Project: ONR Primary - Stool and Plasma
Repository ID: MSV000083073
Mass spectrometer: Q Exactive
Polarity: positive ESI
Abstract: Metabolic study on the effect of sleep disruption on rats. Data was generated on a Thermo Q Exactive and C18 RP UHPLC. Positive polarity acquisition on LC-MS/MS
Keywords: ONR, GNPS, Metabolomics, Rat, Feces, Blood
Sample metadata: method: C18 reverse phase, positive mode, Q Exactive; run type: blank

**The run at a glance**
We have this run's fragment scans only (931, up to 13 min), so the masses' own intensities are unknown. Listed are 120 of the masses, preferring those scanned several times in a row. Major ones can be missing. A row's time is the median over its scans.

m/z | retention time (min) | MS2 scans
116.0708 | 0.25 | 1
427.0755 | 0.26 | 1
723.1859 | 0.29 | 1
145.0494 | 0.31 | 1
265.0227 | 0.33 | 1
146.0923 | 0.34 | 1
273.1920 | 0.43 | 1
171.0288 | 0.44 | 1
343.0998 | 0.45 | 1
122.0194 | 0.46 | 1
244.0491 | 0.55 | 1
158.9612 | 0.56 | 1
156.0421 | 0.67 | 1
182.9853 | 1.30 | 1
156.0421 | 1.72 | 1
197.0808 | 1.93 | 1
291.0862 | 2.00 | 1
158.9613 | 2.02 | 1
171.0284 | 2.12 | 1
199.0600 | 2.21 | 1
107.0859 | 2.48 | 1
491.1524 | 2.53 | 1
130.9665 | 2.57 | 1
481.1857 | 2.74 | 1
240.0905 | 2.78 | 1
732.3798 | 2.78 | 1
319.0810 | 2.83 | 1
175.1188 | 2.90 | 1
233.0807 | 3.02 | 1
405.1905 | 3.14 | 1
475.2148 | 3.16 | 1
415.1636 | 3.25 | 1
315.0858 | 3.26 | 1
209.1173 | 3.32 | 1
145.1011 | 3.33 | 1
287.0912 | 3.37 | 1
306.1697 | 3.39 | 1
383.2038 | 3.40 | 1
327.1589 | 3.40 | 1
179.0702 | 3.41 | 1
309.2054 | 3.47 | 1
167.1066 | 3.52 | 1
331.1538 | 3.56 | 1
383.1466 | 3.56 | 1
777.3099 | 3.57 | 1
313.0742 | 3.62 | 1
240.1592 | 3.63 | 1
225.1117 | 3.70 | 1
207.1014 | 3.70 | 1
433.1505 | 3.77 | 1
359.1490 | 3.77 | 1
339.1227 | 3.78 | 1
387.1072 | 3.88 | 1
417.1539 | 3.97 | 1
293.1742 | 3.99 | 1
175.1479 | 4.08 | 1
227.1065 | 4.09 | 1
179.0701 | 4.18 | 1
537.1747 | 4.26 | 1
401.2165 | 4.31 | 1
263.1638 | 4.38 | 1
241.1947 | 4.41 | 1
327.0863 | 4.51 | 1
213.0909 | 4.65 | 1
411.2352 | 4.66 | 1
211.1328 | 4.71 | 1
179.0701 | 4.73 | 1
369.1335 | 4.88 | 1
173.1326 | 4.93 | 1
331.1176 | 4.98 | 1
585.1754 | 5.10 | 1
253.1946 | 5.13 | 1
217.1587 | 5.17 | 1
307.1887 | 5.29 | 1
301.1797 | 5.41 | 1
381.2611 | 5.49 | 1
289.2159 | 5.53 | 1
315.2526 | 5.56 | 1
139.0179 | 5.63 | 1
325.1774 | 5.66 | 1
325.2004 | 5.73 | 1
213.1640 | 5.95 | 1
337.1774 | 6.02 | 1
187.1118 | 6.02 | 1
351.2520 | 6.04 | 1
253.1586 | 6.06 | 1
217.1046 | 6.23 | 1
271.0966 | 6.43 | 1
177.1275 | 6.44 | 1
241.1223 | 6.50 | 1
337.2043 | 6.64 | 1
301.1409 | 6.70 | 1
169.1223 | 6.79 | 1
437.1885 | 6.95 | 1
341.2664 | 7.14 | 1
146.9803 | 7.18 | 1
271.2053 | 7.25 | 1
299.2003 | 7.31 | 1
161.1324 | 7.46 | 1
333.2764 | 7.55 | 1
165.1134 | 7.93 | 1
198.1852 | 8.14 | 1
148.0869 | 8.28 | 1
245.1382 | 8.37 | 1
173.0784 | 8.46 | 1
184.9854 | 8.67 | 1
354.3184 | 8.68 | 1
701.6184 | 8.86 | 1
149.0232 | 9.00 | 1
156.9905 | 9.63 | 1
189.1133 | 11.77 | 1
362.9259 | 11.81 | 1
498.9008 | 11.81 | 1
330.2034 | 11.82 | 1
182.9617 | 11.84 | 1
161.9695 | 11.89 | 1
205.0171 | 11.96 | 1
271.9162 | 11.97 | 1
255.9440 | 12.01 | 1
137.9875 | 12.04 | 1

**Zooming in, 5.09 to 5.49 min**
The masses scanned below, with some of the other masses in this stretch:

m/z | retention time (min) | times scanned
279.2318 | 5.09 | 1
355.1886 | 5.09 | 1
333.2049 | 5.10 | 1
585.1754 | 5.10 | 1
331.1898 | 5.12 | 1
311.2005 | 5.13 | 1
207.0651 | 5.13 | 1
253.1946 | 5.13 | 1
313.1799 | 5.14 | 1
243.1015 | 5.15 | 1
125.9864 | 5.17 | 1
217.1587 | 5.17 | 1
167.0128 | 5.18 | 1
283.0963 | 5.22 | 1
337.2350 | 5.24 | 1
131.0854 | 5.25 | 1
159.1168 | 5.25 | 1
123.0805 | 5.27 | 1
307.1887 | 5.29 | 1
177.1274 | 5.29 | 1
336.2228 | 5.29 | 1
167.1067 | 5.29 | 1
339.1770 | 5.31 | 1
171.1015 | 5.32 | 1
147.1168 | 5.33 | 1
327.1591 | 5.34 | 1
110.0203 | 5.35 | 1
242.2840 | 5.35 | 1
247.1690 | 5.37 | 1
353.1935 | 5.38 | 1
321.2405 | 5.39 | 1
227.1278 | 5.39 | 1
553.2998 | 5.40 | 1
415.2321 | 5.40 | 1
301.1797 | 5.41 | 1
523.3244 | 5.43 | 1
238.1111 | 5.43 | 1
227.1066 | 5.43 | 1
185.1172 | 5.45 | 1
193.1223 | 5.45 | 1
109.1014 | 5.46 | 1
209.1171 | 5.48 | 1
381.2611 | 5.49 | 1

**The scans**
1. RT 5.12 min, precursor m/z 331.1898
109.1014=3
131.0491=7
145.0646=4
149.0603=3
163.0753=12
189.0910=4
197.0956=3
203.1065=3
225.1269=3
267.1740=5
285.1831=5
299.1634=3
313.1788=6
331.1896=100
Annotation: Tentatively 15-Hydroxy-7-oxodehydroabietic acid, CC(C)(O)c1ccc2c(c1)C(=O)CC1C(C)(C(=O)O)CCCC21C or a related isomer (C20H26O4, [M+H]+). Estimated probability 0.52.
Assigned peaks:
  331.1896 C20H27O4+ (precursor)
  267.1740 C19H23O+
  225.1269 C16H17O+
  203.1065 C13H15O2+
  197.0956 C14H13O+
  189.0910 C12H13O2+
  163.0753 C10H11O2+
  149.0603 C9H9O2+
  145.0646 C10H9O+
  131.0491 C9H7O+
  109.1014 C8H13+
Candidates for C20H26O4 [M+H]+, with the chance of each:
  15-Hydroxy-7-oxodehydroabietic acid, CC(C)(O)c1ccc2c(c1)C(=O)CC1C(C)(C(=O)O)CCCC21C 7%
  CC1(C(=O)O)CCCC2(C)C1CCC1(C)c3cocc3C(=O)CC12 7%
  other 86%

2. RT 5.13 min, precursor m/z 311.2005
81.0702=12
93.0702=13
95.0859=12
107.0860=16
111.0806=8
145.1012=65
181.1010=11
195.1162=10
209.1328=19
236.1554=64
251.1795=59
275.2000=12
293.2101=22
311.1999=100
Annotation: Ion formula C21H27O2+; adduct and structure open. Estimated probability 1.00.
Assigned peaks:
  311.1999 C21H27O2+ (precursor)
  251.1795 C19H23+
  236.1554 C18H20+•
  209.1328 C16H17+
  195.1162 C15H15+
  181.1010 C14H13+
  145.1012 C11H13+
  111.0806 C7H11O+
  107.0860 C8H11+
  95.0859 C7H11+
  93.0702 C7H9+
  81.0702 C6H9+
Candidates, with the chance of each:
  Methyl 7,15-dihydroxydehydroabietate, COC(=O)C1(C)CCCC2(C)c3ccc(C(C)(C)O)cc3C(O)CC12 as [M+H-2H2O]+ 19%
  COC(=O)C1(C)CCCC2(C)C1=CC(O)c1cc(C(C)C)ccc12 as [M+H-H2O]+ 17%
  other 64%

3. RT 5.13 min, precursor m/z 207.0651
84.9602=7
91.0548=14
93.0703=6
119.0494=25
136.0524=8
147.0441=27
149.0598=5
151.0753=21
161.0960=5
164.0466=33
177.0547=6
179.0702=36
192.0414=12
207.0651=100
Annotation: Ion formula C11H11O4+; adduct and structure open. Estimated probability 1.00.
Assigned peaks:
  207.0651 C11H11O4+ (precursor)
  192.0414 C10H8O4+•
  179.0702 C10H11O3+
  177.0547 C10H9O3+
  164.0466 C9H8O3+•
  151.0753 C9H11O2+
  149.0598 C9H9O2+
  147.0441 C9H7O2+
  136.0524 C8H8O2+•
  119.0494 C8H7O+
  93.0703 C7H9+
  91.0548 C7H7+

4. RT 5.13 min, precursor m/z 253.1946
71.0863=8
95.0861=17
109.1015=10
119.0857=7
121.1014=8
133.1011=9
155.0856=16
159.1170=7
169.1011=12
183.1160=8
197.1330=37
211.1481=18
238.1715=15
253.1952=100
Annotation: Ion formula C19H25+; adduct and structure open. Estimated probability 1.00.
Assigned peaks:
  253.1952 C19H25+ (precursor)
  238.1715 C18H22+•
  211.1481 C16H19+
  197.1330 C15H17+
  169.1011 C13H13+
  159.1170 C12H15+
  155.0856 C12H11+
  133.1011 C10H13+
  121.1014 C9H13+
  119.0857 C9H11+
  109.1015 C8H13+
  95.0861 C7H11+
  71.0863 C5H11+

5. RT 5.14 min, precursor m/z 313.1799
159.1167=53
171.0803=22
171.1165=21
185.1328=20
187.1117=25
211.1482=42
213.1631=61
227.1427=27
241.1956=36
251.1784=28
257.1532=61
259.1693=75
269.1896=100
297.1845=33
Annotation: Tentative composition C20H25O3+. Estimated probability 0.83.
Assigned peaks:
  269.1896 C19H25O+
  259.1693 C17H23O2+
  257.1532 C17H21O2+
  241.1956 C18H25+
  227.1427 C16H19O+
  211.1482 C16H19+
  187.1117 C13H15O+
  185.1328 C14H17+
  171.1165 C13H15+
  171.0803 C12H11O+
  159.1167 C12H15+

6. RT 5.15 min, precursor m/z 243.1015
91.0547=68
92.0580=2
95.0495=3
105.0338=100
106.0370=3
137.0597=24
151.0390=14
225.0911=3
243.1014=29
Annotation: Ion formula C15H15O3+; adduct and structure open. Estimated probability 1.00.
Assigned peaks:
  243.1014 C15H15O3+ (precursor)
  151.0390 C8H7O3+
  137.0597 C8H9O2+
  105.0338 C7H5O+
  91.0547 C7H7+

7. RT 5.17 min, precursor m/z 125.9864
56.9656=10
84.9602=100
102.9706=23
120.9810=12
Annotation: Reads as calcium adduct ion (CaC3H4NO2+). Estimated probability 0.65.

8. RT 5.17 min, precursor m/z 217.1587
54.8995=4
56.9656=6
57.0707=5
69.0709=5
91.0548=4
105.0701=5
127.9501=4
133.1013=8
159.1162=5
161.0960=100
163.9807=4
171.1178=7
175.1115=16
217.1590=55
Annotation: Ion formula C15H21O+; adduct and structure open. Estimated probability 1.00.
Assigned peaks:
  217.1590 C15H21O+ (precursor)
  175.1115 C12H15O+
  171.1178 C13H15+
  161.0960 C11H13O+
  159.1162 C12H15+
  133.1013 C10H13+
  105.0701 C8H9+
  91.0548 C7H7+
  69.0709 C5H9+
  57.0707 C4H9+

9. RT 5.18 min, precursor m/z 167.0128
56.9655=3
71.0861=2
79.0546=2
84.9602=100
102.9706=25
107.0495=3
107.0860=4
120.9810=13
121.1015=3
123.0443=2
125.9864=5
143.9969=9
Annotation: Likely inorganic or metal-containing ion. Estimated probability 0.80.

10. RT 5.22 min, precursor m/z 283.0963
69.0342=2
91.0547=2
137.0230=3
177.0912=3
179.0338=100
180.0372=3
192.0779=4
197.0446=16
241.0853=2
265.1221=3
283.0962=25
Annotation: Ion C17H15O4+, likely [M+H]+ of C17H14O4; structure open. Estimated probability 0.87.
Assigned peaks:
  283.0962 C17H15O4+ (precursor)
  179.0338 C9H7O4+

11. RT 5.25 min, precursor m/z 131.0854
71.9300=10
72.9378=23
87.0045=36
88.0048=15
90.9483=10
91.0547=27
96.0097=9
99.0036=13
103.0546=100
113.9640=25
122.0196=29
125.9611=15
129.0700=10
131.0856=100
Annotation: Tentative composition C10H11+.

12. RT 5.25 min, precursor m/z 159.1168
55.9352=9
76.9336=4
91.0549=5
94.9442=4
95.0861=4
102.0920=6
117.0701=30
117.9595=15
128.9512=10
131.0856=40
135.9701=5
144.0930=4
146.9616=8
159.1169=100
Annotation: Ion formula C12H15+; adduct and structure open. Estimated probability 0.96.
Assigned peaks:
  159.1169 C12H15+ (precursor)
  144.0930 C11H12+•
  131.0856 C10H11+
  117.0701 C9H9+
  95.0861 C7H11+
  91.0549 C7H7+

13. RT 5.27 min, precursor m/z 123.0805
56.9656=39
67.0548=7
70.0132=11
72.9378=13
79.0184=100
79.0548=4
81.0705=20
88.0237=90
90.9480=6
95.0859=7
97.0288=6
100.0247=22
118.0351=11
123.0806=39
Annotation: Ion C8H11O+, likely [M+H]+ of C8H10O; structure open. Some main peaks are unassigned, so the spectrum may be mixed.

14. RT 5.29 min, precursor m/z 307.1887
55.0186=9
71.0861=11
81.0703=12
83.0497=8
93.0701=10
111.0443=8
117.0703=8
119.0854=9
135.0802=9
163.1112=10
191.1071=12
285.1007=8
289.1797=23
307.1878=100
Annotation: Mass differences fit H2O to 289.1797. Small ions: 135.0802 C9H11O+, 119.0854 C9H11+, 111.0443 C6H7O2+, 93.0701 C7H9+, 83.0497 C5H7O+, 81.0703 C6H9+, 71.0861 C5H11+. No formula scored well. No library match.

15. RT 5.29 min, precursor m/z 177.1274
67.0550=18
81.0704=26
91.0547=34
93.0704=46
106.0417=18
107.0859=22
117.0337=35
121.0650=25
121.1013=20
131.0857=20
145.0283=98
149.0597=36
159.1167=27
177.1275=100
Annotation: Ion formula C12H17O+; adduct and structure open. Estimated probability 1.00.
Assigned peaks:
  177.1275 C12H17O+ (precursor)
  159.1167 C12H15+
  131.0857 C10H11+
  121.1013 C9H13+
  121.0650 C8H9O+
  107.0859 C8H11+
  106.0417 C7H6O+•
  93.0704 C7H9+
  91.0547 C7H7+
  81.0704 C6H9+
  67.0550 C5H7+

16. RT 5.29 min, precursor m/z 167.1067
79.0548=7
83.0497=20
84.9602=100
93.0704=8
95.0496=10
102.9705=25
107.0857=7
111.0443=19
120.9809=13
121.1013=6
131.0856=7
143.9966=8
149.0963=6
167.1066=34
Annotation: Ion formula C10H15O2+; adduct and structure open. Some main peaks are unassigned, so the spectrum may be mixed.

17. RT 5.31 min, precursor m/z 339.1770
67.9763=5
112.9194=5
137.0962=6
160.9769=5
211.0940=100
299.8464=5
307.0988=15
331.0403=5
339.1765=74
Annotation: Tentative composition C16H28NaO6+. A better scan would help confirm this. Estimated probability 0.78.
Assigned peaks:
  339.1765 C16H28NaO6+ (precursor)
  211.0940 C9H16NaO4+
  137.0962 C9H13O+

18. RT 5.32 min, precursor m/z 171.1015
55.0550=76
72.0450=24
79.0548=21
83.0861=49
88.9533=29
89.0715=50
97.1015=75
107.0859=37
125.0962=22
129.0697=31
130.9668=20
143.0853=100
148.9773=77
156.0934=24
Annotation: Tentative composition C9H15O3+. May be an in-source fragment.

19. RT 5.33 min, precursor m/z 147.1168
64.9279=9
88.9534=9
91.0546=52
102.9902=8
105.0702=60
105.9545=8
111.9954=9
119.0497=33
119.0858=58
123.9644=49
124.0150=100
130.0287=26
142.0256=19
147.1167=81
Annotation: Tentative composition C11H15+.

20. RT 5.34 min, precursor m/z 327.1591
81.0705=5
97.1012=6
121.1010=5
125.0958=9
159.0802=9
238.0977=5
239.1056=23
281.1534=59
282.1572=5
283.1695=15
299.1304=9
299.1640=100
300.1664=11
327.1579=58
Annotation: Ion formula C20H23O4+; adduct and structure open. Estimated probability 1.00.
Assigned peaks:
  327.1579 C20H23O4+ (precursor)
  299.1640 C19H23O3+
  283.1695 C19H23O2+
  281.1534 C19H21O2+
  159.0802 C11H11O+
  125.0958 C8H13O+
  121.1010 C9H13+
  97.1012 C7H13+
  81.0705 C6H9+
Candidates for C20H22O4 [M+H]+, with the chance of each:
  triptonolide, CC(C)c1ccc2c(c1O)C(=O)CC1C3=C(CCC21C)C(=O)OC3 24%
  CC(C)C1=CC2=CC3OC(=O)C4(C)CCC=C(C2=C(O)C1=O)C34C 11%
  CC(C)c1cc2c(cc1O)C1(C)CCCC3(C)C(=O)OC(=C31)C2=O 9%
  Triptoquinonide, CC(C)C1=CC(=O)C2=C(CCC3C4=C(CCC23C)C(=O)OC4)C1=O 5%
  other 51%

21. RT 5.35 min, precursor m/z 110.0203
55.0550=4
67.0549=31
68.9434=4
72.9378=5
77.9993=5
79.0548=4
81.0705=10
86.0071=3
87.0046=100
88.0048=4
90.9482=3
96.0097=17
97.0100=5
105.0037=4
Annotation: Likely inorganic or metal-containing ion. A better scan would help confirm this. Estimated probability 0.89.

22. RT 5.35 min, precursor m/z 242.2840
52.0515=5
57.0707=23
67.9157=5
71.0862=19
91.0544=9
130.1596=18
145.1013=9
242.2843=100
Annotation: Ion formula C16H36N+; adduct and structure open. Estimated probability 1.00.
Assigned peaks:
  242.2843 C16H36N+ (precursor)
  130.1596 C8H20N+
  71.0862 C5H11+
  57.0707 C4H9+

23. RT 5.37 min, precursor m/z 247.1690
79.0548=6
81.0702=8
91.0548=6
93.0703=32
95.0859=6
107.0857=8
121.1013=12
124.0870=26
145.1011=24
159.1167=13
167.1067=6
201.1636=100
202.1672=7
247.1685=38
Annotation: Ion formula C16H23O2+; adduct and structure open. Estimated probability 1.00.
Assigned peaks:
  247.1685 C16H23O2+ (precursor)
  201.1636 C15H21+
  167.1067 C10H15O2+
  159.1167 C12H15+
  145.1011 C11H13+
  121.1013 C9H13+
  107.0857 C8H11+
  95.0859 C7H11+
  93.0703 C7H9+
  91.0548 C7H7+
  81.0702 C6H9+
  79.0548 C6H7+
Candidates for C16H22O2 [M+H]+, with the chance of each:
  C=C1CCCC2(C)CC3OC(=O)C4(CC4)C3CC12 9%
  CC1=C2C3OC(=O)C(C)(C)C3CCC2(C)C=CC1 3%
  other 88%

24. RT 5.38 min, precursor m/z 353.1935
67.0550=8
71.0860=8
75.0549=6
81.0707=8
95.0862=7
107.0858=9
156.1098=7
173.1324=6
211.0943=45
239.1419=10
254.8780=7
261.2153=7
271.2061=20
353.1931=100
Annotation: Tentative composition C17H30NaO6+. Estimated probability 0.55.
Assigned peaks:
  353.1931 C17H30NaO6+ (precursor)
  211.0943 C9H16NaO4+
  173.1324 C13H17+
  107.0858 C8H11+
  95.0862 C7H11+
  81.0707 C6H9+
  71.0860 C5H11+
  67.0550 C5H7+

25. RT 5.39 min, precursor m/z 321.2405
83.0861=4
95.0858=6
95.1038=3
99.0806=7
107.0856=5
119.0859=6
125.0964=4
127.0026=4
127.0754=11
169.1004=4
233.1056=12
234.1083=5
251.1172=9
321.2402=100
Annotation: Tentative composition C18H34NaO3+. This ion alone may not settle the call. Estimated probability 0.87.
Assigned peaks:
  321.2402 C18H34NaO3+ (precursor)
  127.0754 C7H11O2+
  125.0964 C8H13O+
  119.0859 C9H11+
  107.0856 C8H11+
  99.0806 C6H11O+
  95.0858 C7H11+
  83.0861 C6H11+

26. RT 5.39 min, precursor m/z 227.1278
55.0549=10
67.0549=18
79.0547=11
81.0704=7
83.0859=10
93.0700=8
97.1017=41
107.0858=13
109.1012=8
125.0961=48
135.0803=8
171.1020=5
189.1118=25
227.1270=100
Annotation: Ion formula C12H19O4+; adduct and structure open. Estimated probability 0.99.
Assigned peaks:
  227.1270 C12H19O4+ (precursor)
  189.1118 C9H17O4+
  171.1020 C9H15O3+
  135.0803 C9H11O+
  125.0961 C8H13O+
  109.1012 C8H13+
  107.0858 C8H11+
  97.1017 C7H13+
  93.0700 C7H9+
  83.0859 C6H11+
  81.0704 C6H9+
  79.0547 C6H7+
  67.0549 C5H7+
  55.0549 C4H7+

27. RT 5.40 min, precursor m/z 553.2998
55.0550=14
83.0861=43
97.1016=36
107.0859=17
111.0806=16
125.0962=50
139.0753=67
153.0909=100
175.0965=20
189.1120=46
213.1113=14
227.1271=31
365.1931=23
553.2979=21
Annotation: Small ions: 125.0962 C8H13O+, 111.0806 C7H11O+, 107.0859 C8H11+, 97.1016 C7H13+, 83.0861 C6H11+. Tentative formulas, best first: C28H42N4NaO6+, score 0.09. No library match.

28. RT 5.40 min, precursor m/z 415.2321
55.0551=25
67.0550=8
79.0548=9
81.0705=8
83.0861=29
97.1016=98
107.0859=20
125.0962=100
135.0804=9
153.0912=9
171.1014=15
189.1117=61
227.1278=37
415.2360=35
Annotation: Ion formula C21H35O8+; adduct and structure open. Estimated probability 0.94.
Assigned peaks:
  415.2360 C21H35O8+ (precursor)
  227.1278 C12H19O4+
  189.1117 C9H17O4+
  171.1014 C9H15O3+
  153.0912 C9H13O2+
  135.0804 C9H11O+
  125.0962 C8H13O+
  107.0859 C8H11+
  97.1016 C7H13+
  83.0861 C6H11+
  81.0705 C6H9+
  79.0548 C6H7+
  67.0550 C5H7+
  55.0551 C4H7+

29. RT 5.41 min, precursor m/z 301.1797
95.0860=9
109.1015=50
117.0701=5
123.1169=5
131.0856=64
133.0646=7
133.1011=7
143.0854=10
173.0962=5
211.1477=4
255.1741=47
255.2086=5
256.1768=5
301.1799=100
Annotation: Ion formula C19H25O3+; adduct and structure open. Estimated probability 1.00.
Assigned peaks:
  301.1799 C19H25O3+ (precursor)
  255.1741 C18H23O+
  211.1477 C16H19+
  173.0962 C12H13O+
  143.0854 C11H11+
  133.1011 C10H13+
  133.0646 C9H9O+
  131.0856 C10H11+
  123.1169 C9H15+
  117.0701 C9H9+
  109.1015 C8H13+
  95.0860 C7H11+

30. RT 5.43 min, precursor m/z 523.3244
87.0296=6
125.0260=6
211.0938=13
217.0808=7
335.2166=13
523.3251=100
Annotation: Tentative composition C27H48NaO8+. A better scan would help confirm this.

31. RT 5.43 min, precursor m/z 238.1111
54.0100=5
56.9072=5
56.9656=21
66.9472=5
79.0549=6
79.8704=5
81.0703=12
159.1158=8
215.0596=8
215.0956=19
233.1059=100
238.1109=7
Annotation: Reads as calcium adduct ion (CaC11H20NO2+). Estimated probability 0.51.

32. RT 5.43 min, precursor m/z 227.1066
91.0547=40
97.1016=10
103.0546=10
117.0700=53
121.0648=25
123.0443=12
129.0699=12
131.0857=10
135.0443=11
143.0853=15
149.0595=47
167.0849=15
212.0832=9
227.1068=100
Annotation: Ion formula C15H15O2+; adduct and structure open. Estimated probability 1.00.
Assigned peaks:
  227.1068 C15H15O2+ (precursor)
  212.0832 C14H12O2+•
  167.0849 C13H11+
  149.0595 C9H9O2+
  143.0853 C11H11+
  135.0443 C8H7O2+
  131.0857 C10H11+
  129.0699 C10H9+
  123.0443 C7H7O2+
  121.0648 C8H9O+
  117.0700 C9H9+
  103.0546 C8H7+
  91.0547 C7H7+

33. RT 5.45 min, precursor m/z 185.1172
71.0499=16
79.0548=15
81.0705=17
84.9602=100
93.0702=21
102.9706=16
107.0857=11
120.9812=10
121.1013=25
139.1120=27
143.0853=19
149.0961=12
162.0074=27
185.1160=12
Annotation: Ion formula C10H17O3+; adduct and structure open. A better scan would help confirm this.

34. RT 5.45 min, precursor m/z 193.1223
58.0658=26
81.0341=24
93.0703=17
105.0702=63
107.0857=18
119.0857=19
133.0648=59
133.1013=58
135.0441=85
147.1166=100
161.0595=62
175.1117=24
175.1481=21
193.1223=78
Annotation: Ion formula C12H17O2+; adduct and structure open. Estimated probability 1.00.
Assigned peaks:
  193.1223 C12H17O2+ (precursor)
  175.1117 C12H15O+
  147.1166 C11H15+
  135.0441 C8H7O2+
  133.1013 C10H13+
  133.0648 C9H9O+
  119.0857 C9H11+
  107.0857 C8H11+
  105.0702 C8H9+
  93.0703 C7H9+
  81.0341 C5H5O+

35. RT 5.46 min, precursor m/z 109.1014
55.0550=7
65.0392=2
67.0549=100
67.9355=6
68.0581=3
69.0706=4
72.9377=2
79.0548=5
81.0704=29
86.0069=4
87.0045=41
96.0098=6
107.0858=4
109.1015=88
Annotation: Ion formula C8H13+; adduct and structure open. Estimated probability 1.00.
Assigned peaks:
  109.1015 C8H13+ (precursor)
  81.0704 C6H9+
  79.0548 C6H7+
  67.0549 C5H7+
  55.0550 C4H7+

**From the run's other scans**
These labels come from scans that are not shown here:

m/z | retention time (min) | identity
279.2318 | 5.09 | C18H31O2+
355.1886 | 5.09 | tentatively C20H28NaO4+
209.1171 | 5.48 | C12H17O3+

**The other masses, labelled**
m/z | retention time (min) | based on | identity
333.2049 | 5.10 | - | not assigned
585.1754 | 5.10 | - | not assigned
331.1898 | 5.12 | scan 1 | tentatively 15-Hydroxy-7-oxodehydroabietic acid or an isomer, C20H26O4 [M+H]+
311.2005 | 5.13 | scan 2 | C21H27O2+
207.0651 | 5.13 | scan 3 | C11H11O4+
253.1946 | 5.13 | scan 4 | C19H25+
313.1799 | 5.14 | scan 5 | tentatively C20H25O3+
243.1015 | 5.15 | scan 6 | C15H15O3+
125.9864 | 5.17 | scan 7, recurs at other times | probably a calcium adduct ion (perhaps background, or a peak's tail)
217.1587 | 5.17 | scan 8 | C15H21O+
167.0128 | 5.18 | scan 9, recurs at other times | probably an inorganic or metal-containing ion (perhaps background, or a peak's tail)
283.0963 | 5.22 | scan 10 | probably C17H14O4 [M+H]+
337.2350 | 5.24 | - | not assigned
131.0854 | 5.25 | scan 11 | tentatively C10H11+
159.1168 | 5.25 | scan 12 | C12H15+
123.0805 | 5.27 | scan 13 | probably C8H10O [M+H]+ (the spectrum may be mixed)
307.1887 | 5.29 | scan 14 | not assigned
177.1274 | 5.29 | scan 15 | C12H17O+
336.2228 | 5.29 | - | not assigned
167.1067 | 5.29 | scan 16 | probably C10H15O2+ (the spectrum may be mixed)
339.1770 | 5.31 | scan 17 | tentatively C16H28NaO6+
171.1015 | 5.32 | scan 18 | tentatively C9H15O3+
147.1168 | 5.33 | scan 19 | tentatively C11H15+
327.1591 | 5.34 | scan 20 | C20H23O4+
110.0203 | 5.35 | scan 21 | probably an inorganic or metal-containing ion
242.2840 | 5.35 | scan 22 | C16H36N+
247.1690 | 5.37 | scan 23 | C16H23O2+
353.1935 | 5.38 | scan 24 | tentatively C17H30NaO6+
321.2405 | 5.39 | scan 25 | tentatively C18H34NaO3+
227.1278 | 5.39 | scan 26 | C12H19O4+
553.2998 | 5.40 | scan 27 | not assigned
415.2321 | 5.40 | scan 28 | C21H35O8+
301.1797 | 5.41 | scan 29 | C19H25O3+
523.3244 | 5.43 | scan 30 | tentatively C27H48NaO8+
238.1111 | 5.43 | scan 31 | probably a calcium adduct ion
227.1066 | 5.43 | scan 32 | C15H15O2+
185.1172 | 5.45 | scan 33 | probably C10H17O3+
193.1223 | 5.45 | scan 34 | C12H17O2+
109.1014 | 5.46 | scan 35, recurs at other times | C8H13+ (perhaps background, or a peak's tail)
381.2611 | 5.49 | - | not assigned